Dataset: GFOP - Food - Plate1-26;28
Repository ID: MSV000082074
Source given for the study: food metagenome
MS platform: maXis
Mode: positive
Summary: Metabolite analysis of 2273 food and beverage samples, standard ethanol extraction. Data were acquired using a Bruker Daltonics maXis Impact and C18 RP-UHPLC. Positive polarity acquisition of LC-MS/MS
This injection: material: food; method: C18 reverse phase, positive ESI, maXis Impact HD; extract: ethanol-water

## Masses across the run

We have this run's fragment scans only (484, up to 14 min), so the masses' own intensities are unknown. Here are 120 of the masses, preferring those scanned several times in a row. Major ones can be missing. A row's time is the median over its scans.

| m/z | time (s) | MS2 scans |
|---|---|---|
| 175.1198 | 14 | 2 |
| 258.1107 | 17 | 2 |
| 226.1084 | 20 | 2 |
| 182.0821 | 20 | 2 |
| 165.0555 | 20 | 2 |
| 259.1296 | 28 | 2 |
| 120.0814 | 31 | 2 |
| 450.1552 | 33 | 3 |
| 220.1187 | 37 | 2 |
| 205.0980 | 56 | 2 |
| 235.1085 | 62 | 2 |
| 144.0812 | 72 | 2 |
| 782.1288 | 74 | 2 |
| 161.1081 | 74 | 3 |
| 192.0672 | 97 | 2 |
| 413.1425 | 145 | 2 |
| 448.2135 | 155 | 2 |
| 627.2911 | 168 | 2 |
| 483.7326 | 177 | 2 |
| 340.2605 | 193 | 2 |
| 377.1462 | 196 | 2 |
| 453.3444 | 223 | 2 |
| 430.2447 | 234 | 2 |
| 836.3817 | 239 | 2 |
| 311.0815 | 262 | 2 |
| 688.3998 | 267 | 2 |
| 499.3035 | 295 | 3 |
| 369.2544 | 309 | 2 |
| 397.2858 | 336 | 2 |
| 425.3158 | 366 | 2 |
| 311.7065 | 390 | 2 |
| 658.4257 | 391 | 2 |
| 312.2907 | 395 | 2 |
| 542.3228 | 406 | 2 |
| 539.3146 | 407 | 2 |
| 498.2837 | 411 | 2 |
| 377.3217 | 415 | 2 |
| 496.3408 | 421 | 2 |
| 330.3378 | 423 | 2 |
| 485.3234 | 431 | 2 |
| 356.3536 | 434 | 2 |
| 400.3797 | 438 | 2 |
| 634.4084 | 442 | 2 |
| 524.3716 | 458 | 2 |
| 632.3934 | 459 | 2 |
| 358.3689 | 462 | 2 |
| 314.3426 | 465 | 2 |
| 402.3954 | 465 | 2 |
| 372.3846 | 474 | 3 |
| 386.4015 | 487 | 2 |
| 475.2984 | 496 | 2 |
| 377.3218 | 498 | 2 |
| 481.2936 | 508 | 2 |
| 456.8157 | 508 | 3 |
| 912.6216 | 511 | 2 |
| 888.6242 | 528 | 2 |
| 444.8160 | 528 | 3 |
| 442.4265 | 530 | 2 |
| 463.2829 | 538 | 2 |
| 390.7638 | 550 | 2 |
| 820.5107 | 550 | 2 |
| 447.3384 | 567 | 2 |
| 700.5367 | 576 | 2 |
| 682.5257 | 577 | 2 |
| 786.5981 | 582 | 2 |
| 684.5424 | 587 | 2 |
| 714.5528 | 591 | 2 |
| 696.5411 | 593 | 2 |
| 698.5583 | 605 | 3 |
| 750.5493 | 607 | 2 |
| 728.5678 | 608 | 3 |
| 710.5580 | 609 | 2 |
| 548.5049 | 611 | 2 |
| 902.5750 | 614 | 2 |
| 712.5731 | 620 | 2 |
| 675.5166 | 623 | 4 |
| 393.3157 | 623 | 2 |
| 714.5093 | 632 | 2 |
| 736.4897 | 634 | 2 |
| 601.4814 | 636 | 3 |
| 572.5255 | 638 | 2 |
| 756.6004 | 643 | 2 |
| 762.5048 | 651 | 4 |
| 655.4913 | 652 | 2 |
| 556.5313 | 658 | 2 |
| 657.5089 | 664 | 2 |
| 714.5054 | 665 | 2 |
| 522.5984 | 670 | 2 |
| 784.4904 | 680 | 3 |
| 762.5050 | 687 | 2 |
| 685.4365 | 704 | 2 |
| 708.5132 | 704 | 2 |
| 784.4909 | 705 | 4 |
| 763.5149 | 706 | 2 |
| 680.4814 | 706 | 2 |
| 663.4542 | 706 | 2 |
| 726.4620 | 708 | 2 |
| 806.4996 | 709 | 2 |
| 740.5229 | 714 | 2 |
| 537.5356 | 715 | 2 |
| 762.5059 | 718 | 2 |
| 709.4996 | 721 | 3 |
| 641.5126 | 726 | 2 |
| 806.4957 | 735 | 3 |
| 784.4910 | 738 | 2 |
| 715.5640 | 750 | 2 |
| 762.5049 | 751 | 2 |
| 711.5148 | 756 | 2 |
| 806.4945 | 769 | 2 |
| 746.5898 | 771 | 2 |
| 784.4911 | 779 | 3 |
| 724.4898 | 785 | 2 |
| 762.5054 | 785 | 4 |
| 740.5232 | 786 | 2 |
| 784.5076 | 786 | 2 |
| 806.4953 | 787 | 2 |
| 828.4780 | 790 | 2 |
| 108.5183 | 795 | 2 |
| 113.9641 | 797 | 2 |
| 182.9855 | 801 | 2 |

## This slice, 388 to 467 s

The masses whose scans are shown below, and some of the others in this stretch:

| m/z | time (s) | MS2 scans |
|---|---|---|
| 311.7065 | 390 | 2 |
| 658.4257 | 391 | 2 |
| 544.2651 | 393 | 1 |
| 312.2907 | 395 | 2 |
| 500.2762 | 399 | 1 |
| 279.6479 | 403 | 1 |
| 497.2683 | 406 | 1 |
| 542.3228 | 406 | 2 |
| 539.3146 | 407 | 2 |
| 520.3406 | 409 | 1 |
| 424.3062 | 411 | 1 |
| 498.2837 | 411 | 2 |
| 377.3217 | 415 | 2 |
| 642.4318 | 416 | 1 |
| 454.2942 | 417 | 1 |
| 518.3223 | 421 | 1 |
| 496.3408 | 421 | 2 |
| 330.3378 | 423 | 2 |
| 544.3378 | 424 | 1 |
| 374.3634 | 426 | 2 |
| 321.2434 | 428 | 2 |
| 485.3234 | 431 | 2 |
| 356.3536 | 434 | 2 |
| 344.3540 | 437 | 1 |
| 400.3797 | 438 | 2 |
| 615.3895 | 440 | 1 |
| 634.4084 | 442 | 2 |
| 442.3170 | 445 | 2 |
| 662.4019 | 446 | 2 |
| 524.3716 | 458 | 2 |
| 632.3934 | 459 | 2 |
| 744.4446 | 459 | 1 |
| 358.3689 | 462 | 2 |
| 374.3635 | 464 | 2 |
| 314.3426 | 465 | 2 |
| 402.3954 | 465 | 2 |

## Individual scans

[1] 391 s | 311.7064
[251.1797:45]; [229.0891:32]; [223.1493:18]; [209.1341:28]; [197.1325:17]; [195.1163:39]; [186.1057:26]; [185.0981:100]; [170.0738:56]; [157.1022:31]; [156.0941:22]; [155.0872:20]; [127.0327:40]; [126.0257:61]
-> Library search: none. Formula: undetermined.

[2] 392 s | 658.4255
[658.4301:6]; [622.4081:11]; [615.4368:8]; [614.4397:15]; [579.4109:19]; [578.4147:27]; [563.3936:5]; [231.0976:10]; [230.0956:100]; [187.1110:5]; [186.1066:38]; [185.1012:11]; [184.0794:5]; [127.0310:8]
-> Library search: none. Formula: undetermined. Mass differences fit 2 H2O to 622.4081, CO2 to 614.4397.

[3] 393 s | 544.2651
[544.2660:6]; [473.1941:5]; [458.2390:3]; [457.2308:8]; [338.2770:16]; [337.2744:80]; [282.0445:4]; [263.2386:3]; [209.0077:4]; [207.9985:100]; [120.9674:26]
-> Probably LPS 18:2, C24H44NO9P, as [M+Na]+. Confidence 0.77.
Peak formulas, by exact mass: 544.2660 C24H44NNaO9P+ precursor | 473.1941 C20H35NaO9P+ | 207.9985 C3H8NNaO6P+

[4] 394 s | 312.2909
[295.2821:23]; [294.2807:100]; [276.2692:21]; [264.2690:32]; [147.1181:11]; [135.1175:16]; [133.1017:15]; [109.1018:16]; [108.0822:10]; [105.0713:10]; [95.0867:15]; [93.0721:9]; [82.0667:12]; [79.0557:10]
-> A weak lead: SPB 19:2;O2, C19H37NO2, [M+H]+. Confidence 0.80.
Peak formulas, by exact mass: 294.2807 C19H36NO+ | 276.2692 C19H34N+ | 264.2690 C18H34N+ | 147.1181 C11H15+ | 135.1175 C10H15+ | 133.1017 C10H13+ | 109.1018 C8H13+ | 108.0822 C7H10N+ | 105.0713 C8H9+ | 95.0867 C7H11+ | 79.0557 C6H7+

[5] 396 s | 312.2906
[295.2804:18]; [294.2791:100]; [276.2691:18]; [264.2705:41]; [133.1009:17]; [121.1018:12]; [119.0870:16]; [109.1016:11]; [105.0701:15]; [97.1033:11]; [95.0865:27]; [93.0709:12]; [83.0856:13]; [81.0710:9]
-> A weak lead: SPB 19:2;O2, C19H37NO2, [M+H]+. Confidence 0.68.
Peak formulas, by exact mass: 294.2791 C19H36NO+ | 276.2691 C19H34N+ | 264.2705 C18H34N+ | 133.1009 C10H13+ | 121.1018 C9H13+ | 119.0870 C9H11+ | 109.1016 C8H13+ | 105.0701 C8H9+ | 95.0865 C7H11+ | 93.0709 C7H9+ | 83.0856 C6H11+ | 81.0710 C6H9+

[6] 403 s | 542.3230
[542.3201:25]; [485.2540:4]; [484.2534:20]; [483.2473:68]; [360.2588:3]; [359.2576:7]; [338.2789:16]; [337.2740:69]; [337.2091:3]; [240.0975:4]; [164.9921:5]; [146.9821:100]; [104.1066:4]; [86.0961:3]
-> Likely formula C26H50NO7P ([M+Na]+, ion C26H50NNaO7P+). Confidence 1.00. Likely class: Glycerophospholipids.
Peak formulas, by exact mass: 542.3201 C26H50NNaO7P+ precursor | 359.2576 C21H36NaO3+ | 146.9821 C2H5NaO4P+ | 104.1066 C5H14NO+

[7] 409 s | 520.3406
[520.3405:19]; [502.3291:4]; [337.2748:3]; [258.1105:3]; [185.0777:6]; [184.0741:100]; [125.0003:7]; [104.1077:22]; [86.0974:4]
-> Elutes with scan 6, and together they fit one molecule, C26H50NO7P, as [M+Na]+ there and [M+H]+ here. lysophosphatidylcholine; LPC 18:2; C26H50NO7P; [M+H]+.
Peak formulas, by exact mass: 520.3405 C26H51NO7P+ precursor | 502.3291 C26H49NO6P+ | 184.0741 C5H15NO4P+ | 125.0003 C2H6O4P+ | 104.1077 C5H14NO+

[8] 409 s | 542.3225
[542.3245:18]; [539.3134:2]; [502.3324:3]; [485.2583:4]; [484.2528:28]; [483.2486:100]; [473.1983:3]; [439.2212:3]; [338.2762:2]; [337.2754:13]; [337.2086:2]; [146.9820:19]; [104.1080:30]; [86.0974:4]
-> Comes out with scan 7, and the two masses fit one molecule, C26H50NO7P, as [M+H]+ there and [M+Na]+ here. That would make the ion C26H50NNaO7P+.
Peak formulas, by exact mass: 542.3245 C26H50NNaO7P+ precursor | 483.2486 C23H41NaO7P+ | 146.9820 C2H5NaO4P+ | 104.1080 C5H14NO+

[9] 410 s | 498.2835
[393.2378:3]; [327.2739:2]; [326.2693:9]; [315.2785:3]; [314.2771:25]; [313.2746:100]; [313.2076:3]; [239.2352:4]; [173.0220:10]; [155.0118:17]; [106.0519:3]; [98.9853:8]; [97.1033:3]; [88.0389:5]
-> Ion formula C22H45NO9P+; adduct and structure open. Confidence 1.00.
Peak formulas, by exact mass: 326.2693 C19H36NO3+ | 313.2746 C19H37O3+ | 173.0220 C3H10O6P+ | 155.0118 C3H8O5P+ | 98.9853 H4O4P+ | 88.0389 C3H6NO2+

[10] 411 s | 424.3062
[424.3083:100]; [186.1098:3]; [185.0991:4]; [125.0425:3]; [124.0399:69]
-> Best ion formula, uncertain: C24H42NO5+. Confidence 0.81.
Peak formulas, by exact mass: 424.3083 C24H42NO5+ precursor | 124.0399 C6H6NO2+

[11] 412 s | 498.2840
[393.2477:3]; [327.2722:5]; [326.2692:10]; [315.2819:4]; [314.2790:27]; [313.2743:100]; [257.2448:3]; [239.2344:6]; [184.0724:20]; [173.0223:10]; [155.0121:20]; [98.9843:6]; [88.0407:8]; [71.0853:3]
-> Ion formula C22H45NO9P+; adduct and structure open. Confidence 1.00.
Peak formulas, by exact mass: 326.2692 C19H36NO3+ | 313.2743 C19H37O3+ | 173.0223 C3H10O6P+ | 155.0121 C3H8O5P+ | 98.9843 H4O4P+ | 88.0407 C3H6NO2+

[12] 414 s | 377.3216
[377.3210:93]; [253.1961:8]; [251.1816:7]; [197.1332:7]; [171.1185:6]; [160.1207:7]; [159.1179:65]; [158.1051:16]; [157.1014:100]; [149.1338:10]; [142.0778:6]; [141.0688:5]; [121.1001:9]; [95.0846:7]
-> Best ion formula, uncertain: C28H41+. Confidence 0.75.
Peak formulas, by exact mass: 377.3210 C28H41+ precursor | 253.1961 C19H25+ | 251.1816 C19H23+ | 197.1332 C15H17+ | 171.1185 C13H15+ | 159.1179 C12H15+ | 157.1014 C12H13+ | 149.1338 C11H17+

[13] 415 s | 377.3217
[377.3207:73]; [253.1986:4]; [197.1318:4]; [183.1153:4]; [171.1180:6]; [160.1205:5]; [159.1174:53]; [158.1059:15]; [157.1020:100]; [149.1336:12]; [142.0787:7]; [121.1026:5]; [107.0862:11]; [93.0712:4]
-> Best ion formula, uncertain: C28H41+. Confidence 0.75.
Peak formulas, by exact mass: 377.3207 C28H41+ precursor | 171.1180 C13H15+ | 159.1174 C12H15+ | 157.1020 C12H13+ | 149.1336 C11H17+ | 121.1026 C9H13+ | 107.0862 C8H11+

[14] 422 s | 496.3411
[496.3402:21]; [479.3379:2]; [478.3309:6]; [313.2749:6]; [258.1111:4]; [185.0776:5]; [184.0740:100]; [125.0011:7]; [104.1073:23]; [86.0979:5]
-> LPC 16:0, C24H50NO7P, [M+H]+; lysophosphatidylcholine by its class-specific fragments.
Peak formulas, by exact mass: 496.3402 C24H51NO7P+ precursor | 478.3309 C24H49NO6P+ | 313.2749 C19H37O3+ | 184.0740 C5H15NO4P+ | 125.0011 C2H6O4P+ | 104.1073 C5H14NO+ | 86.0979 C5H12N+

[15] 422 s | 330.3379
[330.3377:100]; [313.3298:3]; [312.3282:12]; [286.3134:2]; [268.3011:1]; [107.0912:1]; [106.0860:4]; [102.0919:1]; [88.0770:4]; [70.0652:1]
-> Ion formula C20H44NO2+; adduct and structure open. Confidence 1.00.
Peak formulas, by exact mass: 330.3377 C20H44NO2+ precursor | 312.3282 C20H42NO+ | 286.3134 C18H40NO+ | 268.3011 C18H38N+

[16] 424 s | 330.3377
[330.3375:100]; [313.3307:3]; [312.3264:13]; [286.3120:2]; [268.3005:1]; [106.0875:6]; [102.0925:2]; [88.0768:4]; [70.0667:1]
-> Ion formula C20H44NO2+; adduct and structure open. Confidence 0.92.
Structure candidates, most likely first: 2-[hexadecyl(2-hydroxyethyl)amino]ethanol, CCCCCCCCCCCCCCCCN(CCO)CCO as [M+H]+ (0.48) | eicosanoate, CCCCCCCCCCCCCCCCCCCC(=O)O as [M+NH4]+ (0.03) | none of these (0.49)
Peak formulas, by exact mass: 330.3375 C20H44NO2+ precursor | 312.3264 C20H42NO+ | 286.3120 C18H40NO+ | 268.3005 C18H38N+ | 106.0875 C4H12NO2+ | 102.0925 C5H12NO+ | 88.0768 C4H10NO+

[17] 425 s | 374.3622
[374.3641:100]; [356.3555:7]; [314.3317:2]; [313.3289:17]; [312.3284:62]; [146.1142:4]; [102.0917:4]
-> Likely 2-[hexadecyl-[2-(2-hydroxyethoxy)ethyl]amino]ethanol, CCCCCCCCCCCCCCCCN(CCO)CCOCCO or a close isomer (C22H47NO3, [M+H]+). Confidence 0.72.
Peak formulas, by exact mass: 374.3641 C22H48NO3+ precursor | 356.3555 C22H46NO2+ | 312.3284 C20H42NO+ | 102.0917 C5H12NO+

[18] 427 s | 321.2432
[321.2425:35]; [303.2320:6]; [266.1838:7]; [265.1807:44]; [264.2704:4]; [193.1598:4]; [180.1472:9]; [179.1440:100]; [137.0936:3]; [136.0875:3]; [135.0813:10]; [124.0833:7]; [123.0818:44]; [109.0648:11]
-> Ion formula C20H33O3+; adduct and structure open. Confidence 1.00.
Peak formulas, by exact mass: 321.2425 C20H33O3+ precursor | 303.2320 C20H31O2+ | 265.1807 C16H25O3+ | 179.1440 C12H19O+ | 135.0813 C9H11O+ | 123.0818 C8H11O+ | 109.0648 C7H9O+

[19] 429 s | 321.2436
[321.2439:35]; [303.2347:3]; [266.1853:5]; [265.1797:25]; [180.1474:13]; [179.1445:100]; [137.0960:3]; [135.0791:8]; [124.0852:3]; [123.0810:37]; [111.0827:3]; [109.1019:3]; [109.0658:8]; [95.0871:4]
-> Ion formula C20H33O3+; adduct and structure open. Confidence 1.00.
Peak formulas, by exact mass: 321.2439 C20H33O3+ precursor | 265.1797 C16H25O3+ | 179.1445 C12H19O+ | 123.0810 C8H11O+ | 109.0658 C7H9O+ | 95.0871 C7H11+

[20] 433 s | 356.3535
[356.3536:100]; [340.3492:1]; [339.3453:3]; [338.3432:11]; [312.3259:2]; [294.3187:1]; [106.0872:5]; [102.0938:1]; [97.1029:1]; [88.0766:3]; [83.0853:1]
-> Tentatively n-oleyldiethanolamine, CCCCCCCCC=CCCCCCCCCN(CCO)CCO or a related isomer (C22H45NO2, [M+H]+). Confidence 0.54.
Peak formulas, by exact mass: 356.3536 C22H46NO2+ precursor | 338.3432 C22H44NO+ | 312.3259 C20H42NO+ | 294.3187 C20H40N+ | 106.0872 C4H12NO2+ | 88.0766 C4H10NO+ | 83.0853 C6H11+

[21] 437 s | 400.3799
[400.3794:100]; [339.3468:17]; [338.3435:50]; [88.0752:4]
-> Likely CCCCCCCCC=CCCCCCCCCN(CCO)CCOCCO or a close isomer (C24H49NO3, [M+H]+). Confidence 0.70.
Peak formulas, by exact mass: 400.3794 C24H50NO3+ precursor | 338.3435 C22H44NO+ | 88.0752 C4H10NO+

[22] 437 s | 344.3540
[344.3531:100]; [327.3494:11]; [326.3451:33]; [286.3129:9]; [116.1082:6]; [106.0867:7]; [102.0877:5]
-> Ion formula C21H46NO2+; adduct and structure open. Confidence 1.00.
Peak formulas, by exact mass: 344.3531 C21H46NO2+ precursor | 326.3451 C21H44NO+ | 286.3129 C18H40NO+

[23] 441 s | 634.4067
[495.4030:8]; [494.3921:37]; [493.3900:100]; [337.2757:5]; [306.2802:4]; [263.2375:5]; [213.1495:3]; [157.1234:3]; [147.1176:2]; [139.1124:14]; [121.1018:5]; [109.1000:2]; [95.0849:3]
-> Ion formula C32H61NO9P+; adduct and structure open. Confidence 0.98. Likely class: Glycerophospholipids.
Peak formulas, by exact mass: 493.3900 C30H53O5+ | 337.2757 C21H37O3+ | 263.2375 C18H31O+ | 139.1124 C9H15O+ | 121.1018 C9H13+

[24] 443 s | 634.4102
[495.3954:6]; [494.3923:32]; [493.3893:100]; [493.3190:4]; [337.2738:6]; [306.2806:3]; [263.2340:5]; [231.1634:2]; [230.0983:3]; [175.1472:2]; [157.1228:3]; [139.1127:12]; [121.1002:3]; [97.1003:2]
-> Ion formula C32H61NO9P+; adduct and structure open. Confidence 0.98. Likely class: Glycerophospholipids.
Peak formulas, by exact mass: 493.3893 C30H53O5+ | 337.2738 C21H37O3+ | 139.1127 C9H15O+

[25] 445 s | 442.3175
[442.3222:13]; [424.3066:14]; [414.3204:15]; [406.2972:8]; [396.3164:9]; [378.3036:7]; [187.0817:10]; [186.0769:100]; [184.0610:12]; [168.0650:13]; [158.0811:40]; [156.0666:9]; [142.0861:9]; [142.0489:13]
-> Best ion formula, uncertain: C24H44NO6+. Confidence 0.78.
Peak formulas, by exact mass: 442.3222 C24H44NO6+ precursor | 424.3066 C24H42NO5+ | 406.2972 C24H40NO4+ | 378.3036 C23H40NO3+ | 186.0769 C8H12NO4+ | 184.0610 C8H10NO4+ | 158.0811 C7H12NO3+ | 156.0666 C7H10NO3+ | 142.0861 C7H12NO2+

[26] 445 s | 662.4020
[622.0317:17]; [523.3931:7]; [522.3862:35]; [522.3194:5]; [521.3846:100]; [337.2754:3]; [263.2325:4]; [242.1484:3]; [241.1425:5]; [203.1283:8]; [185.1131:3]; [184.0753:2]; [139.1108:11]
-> Ion formula C33H61NO10P+; adduct and structure open. Confidence 0.99.
Peak formulas, by exact mass: 523.3931 C31H56O4P+ | 522.3194 C25H49NO8P+ | 521.3846 C31H53O6+ | 203.1283 C10H19O4+

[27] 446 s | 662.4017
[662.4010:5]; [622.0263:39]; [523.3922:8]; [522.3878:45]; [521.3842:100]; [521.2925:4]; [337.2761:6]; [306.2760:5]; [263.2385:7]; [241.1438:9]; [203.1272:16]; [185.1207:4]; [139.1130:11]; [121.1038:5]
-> Ion formula C33H61NO10P+; adduct and structure open. Confidence 0.99.
Peak formulas, by exact mass: 662.4010 C33H61NO10P+ precursor | 521.3842 C31H53O6+ | 337.2761 C21H37O3+ | 263.2385 C18H31O+ | 241.1438 C13H21O4+ | 139.1130 C9H15O+

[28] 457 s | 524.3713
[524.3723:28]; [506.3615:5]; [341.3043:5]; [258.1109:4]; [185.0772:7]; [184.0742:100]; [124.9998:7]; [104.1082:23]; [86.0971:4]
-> [M+H]+ of LPC 18:0, C26H54NO7P (rule-based lipid annotation).
Peak formulas, by exact mass: 524.3723 C26H55NO7P+ precursor | 506.3615 C26H53NO6P+ | 258.1109 C8H21NO6P+ | 184.0742 C5H15NO4P+ | 124.9998 C2H6O4P+ | 104.1082 C5H14NO+ | 86.0971 C5H12N+

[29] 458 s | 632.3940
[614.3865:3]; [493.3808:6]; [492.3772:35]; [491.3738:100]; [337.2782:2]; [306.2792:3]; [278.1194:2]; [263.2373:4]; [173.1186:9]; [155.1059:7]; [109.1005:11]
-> Ion formula C32H59NO9P+; adduct and structure open. Confidence 0.97. Likely class: Glycerophospholipids.
Peak formulas, by exact mass: 491.3738 C30H51O5+ | 263.2373 C18H31O+ | 173.1186 C9H17O3+

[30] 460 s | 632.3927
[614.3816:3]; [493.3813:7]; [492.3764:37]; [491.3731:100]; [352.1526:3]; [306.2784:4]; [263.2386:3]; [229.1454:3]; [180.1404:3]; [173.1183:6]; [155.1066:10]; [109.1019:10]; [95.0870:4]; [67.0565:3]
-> Ion formula C32H59NO9P+; adduct and structure open. Confidence 0.97.
Peak formulas, by exact mass: 491.3731 C30H51O5+ | 173.1183 C9H17O3+ | 155.1066 C9H15O2+ | 109.1019 C8H13+

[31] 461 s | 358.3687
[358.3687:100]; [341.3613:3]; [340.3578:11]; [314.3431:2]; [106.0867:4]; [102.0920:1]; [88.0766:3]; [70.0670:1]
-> Ion formula C22H48NO2+; adduct and structure open. Confidence 1.00.
Peak formulas, by exact mass: 358.3687 C22H48NO2+ precursor | 340.3578 C22H46NO+ | 314.3431 C20H44NO+

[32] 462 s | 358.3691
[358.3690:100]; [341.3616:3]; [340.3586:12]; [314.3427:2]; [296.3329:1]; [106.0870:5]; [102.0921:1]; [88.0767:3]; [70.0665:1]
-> Ion formula C22H48NO2+; adduct and structure open. Confidence 1.00.
Peak formulas, by exact mass: 358.3690 C22H48NO2+ precursor | 340.3586 C22H46NO+ | 314.3427 C20H44NO+ | 296.3329 C20H42N+

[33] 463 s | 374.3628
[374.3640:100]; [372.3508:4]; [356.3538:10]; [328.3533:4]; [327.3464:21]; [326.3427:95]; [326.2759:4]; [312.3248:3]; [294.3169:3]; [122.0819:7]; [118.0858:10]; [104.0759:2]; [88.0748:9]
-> Tentatively N,N-bis(2-hydroxyethyl)octadecan-1-amine oxide, CCCCCCCCCCCCCCCCCC[N+]([O-])(CCO)CCO or a related isomer (C22H47NO3, [M+H]+). Confidence 0.65. Likely class: Organonitrogen compounds.
Peak formulas, by exact mass: 374.3640 C22H48NO3+ precursor | 356.3538 C22H46NO2+ | 326.3427 C21H44NO+ | 122.0819 C4H12NO3+

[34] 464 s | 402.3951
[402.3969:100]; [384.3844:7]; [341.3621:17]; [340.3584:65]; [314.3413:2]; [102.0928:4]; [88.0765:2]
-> Tentatively 2-[2-(2-hydroxyethoxy)ethyl-octadecylamino]ethanol, CCCCCCCCCCCCCCCCCCN(CCO)CCOCCO or a related isomer (C24H51NO3, [M+H]+). Confidence 0.70.
Peak formulas, by exact mass: 402.3969 C24H52NO3+ precursor | 384.3844 C24H50NO2+ | 340.3584 C22H46NO+ | 102.0928 C5H12NO+

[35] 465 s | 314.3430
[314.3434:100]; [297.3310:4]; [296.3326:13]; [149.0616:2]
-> Ion formula C20H44NO+; adduct and structure open. Confidence 0.97.
Structure candidates for C20H43NO [M+H]+, most likely first: Paecilaminol, CCC(C)CC(C)CCCCCCCCCCC(O)C(C)N (0.13) | none of these (0.87)
Peak formulas, by exact mass: 314.3434 C20H44NO+ precursor | 296.3326 C20H42N+

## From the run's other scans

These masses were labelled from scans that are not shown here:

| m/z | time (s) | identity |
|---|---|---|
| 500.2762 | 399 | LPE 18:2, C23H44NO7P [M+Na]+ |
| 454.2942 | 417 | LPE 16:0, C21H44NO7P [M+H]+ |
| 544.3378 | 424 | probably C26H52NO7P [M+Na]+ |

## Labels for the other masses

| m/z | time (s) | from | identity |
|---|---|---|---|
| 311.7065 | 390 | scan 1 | no label |
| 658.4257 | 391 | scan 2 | no label |
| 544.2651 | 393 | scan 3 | likely LPS 18:2, C24H44NO9P [M+Na]+ |
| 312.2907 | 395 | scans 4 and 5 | tentatively SPB 19:2;O2, C19H37NO2 [M+H]+ |
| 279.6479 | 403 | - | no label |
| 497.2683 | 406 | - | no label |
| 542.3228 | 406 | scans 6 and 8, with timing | probably [M+Na]+ of the molecule that gives 520.3406 (LPC 18:2) |
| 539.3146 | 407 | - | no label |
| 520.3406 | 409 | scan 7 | LPC 18:2, C26H50NO7P [M+H]+ |
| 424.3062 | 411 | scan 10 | tentatively C24H42NO5+ |
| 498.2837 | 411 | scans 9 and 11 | C22H45NO9P+ |
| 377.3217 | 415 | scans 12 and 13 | tentatively C28H41+ |
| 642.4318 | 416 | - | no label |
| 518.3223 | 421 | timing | probably [M+Na]+ of the molecule that gives 496.3408 (LPC 16:0) |
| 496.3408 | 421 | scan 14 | LPC 16:0, C24H50NO7P [M+H]+ |
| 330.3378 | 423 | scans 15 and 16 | C20H44NO2+ |
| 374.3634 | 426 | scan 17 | likely 2-[hexadecyl-[2-(2-hydroxyethoxy)ethyl]amino]ethanol or an isomer, C22H47NO3 [M+H]+, usually a lab contaminant |
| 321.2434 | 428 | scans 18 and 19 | C20H33O3+ |
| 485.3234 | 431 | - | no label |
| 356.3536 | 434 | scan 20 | tentatively n-oleyldiethanolamine or an isomer, C22H45NO2 [M+H]+, usually a lab contaminant |
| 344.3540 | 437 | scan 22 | C21H46NO2+ |
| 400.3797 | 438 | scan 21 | likely CCCCCCCCC=CCCCCCCCCN(CCO)CCOCCO or an isomer, C24H49NO3 [M+H]+, usually a lab contaminant |
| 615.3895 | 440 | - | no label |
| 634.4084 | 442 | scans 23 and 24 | C32H61NO9P+ |
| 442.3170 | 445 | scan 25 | tentatively C24H44NO6+ |
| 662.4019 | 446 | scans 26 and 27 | C33H61NO10P+ |
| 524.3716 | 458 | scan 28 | LPC 18:0, C26H54NO7P [M+H]+ |
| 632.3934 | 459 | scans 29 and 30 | C32H59NO9P+ |
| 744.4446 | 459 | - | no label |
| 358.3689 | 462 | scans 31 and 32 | C22H48NO2+ |
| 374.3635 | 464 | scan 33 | tentatively N,N-bis(2-hydroxyethyl)octadecan-1-amine oxide or an isomer, C22H47NO3 [M+H]+, usually a lab contaminant |
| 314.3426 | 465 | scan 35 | C20H44NO+ |
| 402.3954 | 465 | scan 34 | tentatively 2-[2-(2-hydroxyethoxy)ethyl-octadecylamino]ethanol or an isomer, C24H51NO3 [M+H]+, usually a lab contaminant |

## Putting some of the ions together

- At 409 s, 2 masses probably come from one molecule, LPC 18:2 (C26H50NO7P): 520.3406 [M+H]+ and 542.3228 [M+Na]+.
- At 421 s, 2 masses probably come from one molecule, LPC 16:0 (C24H50NO7P): 496.3408 [M+H]+ and 518.3223 [M+Na]+.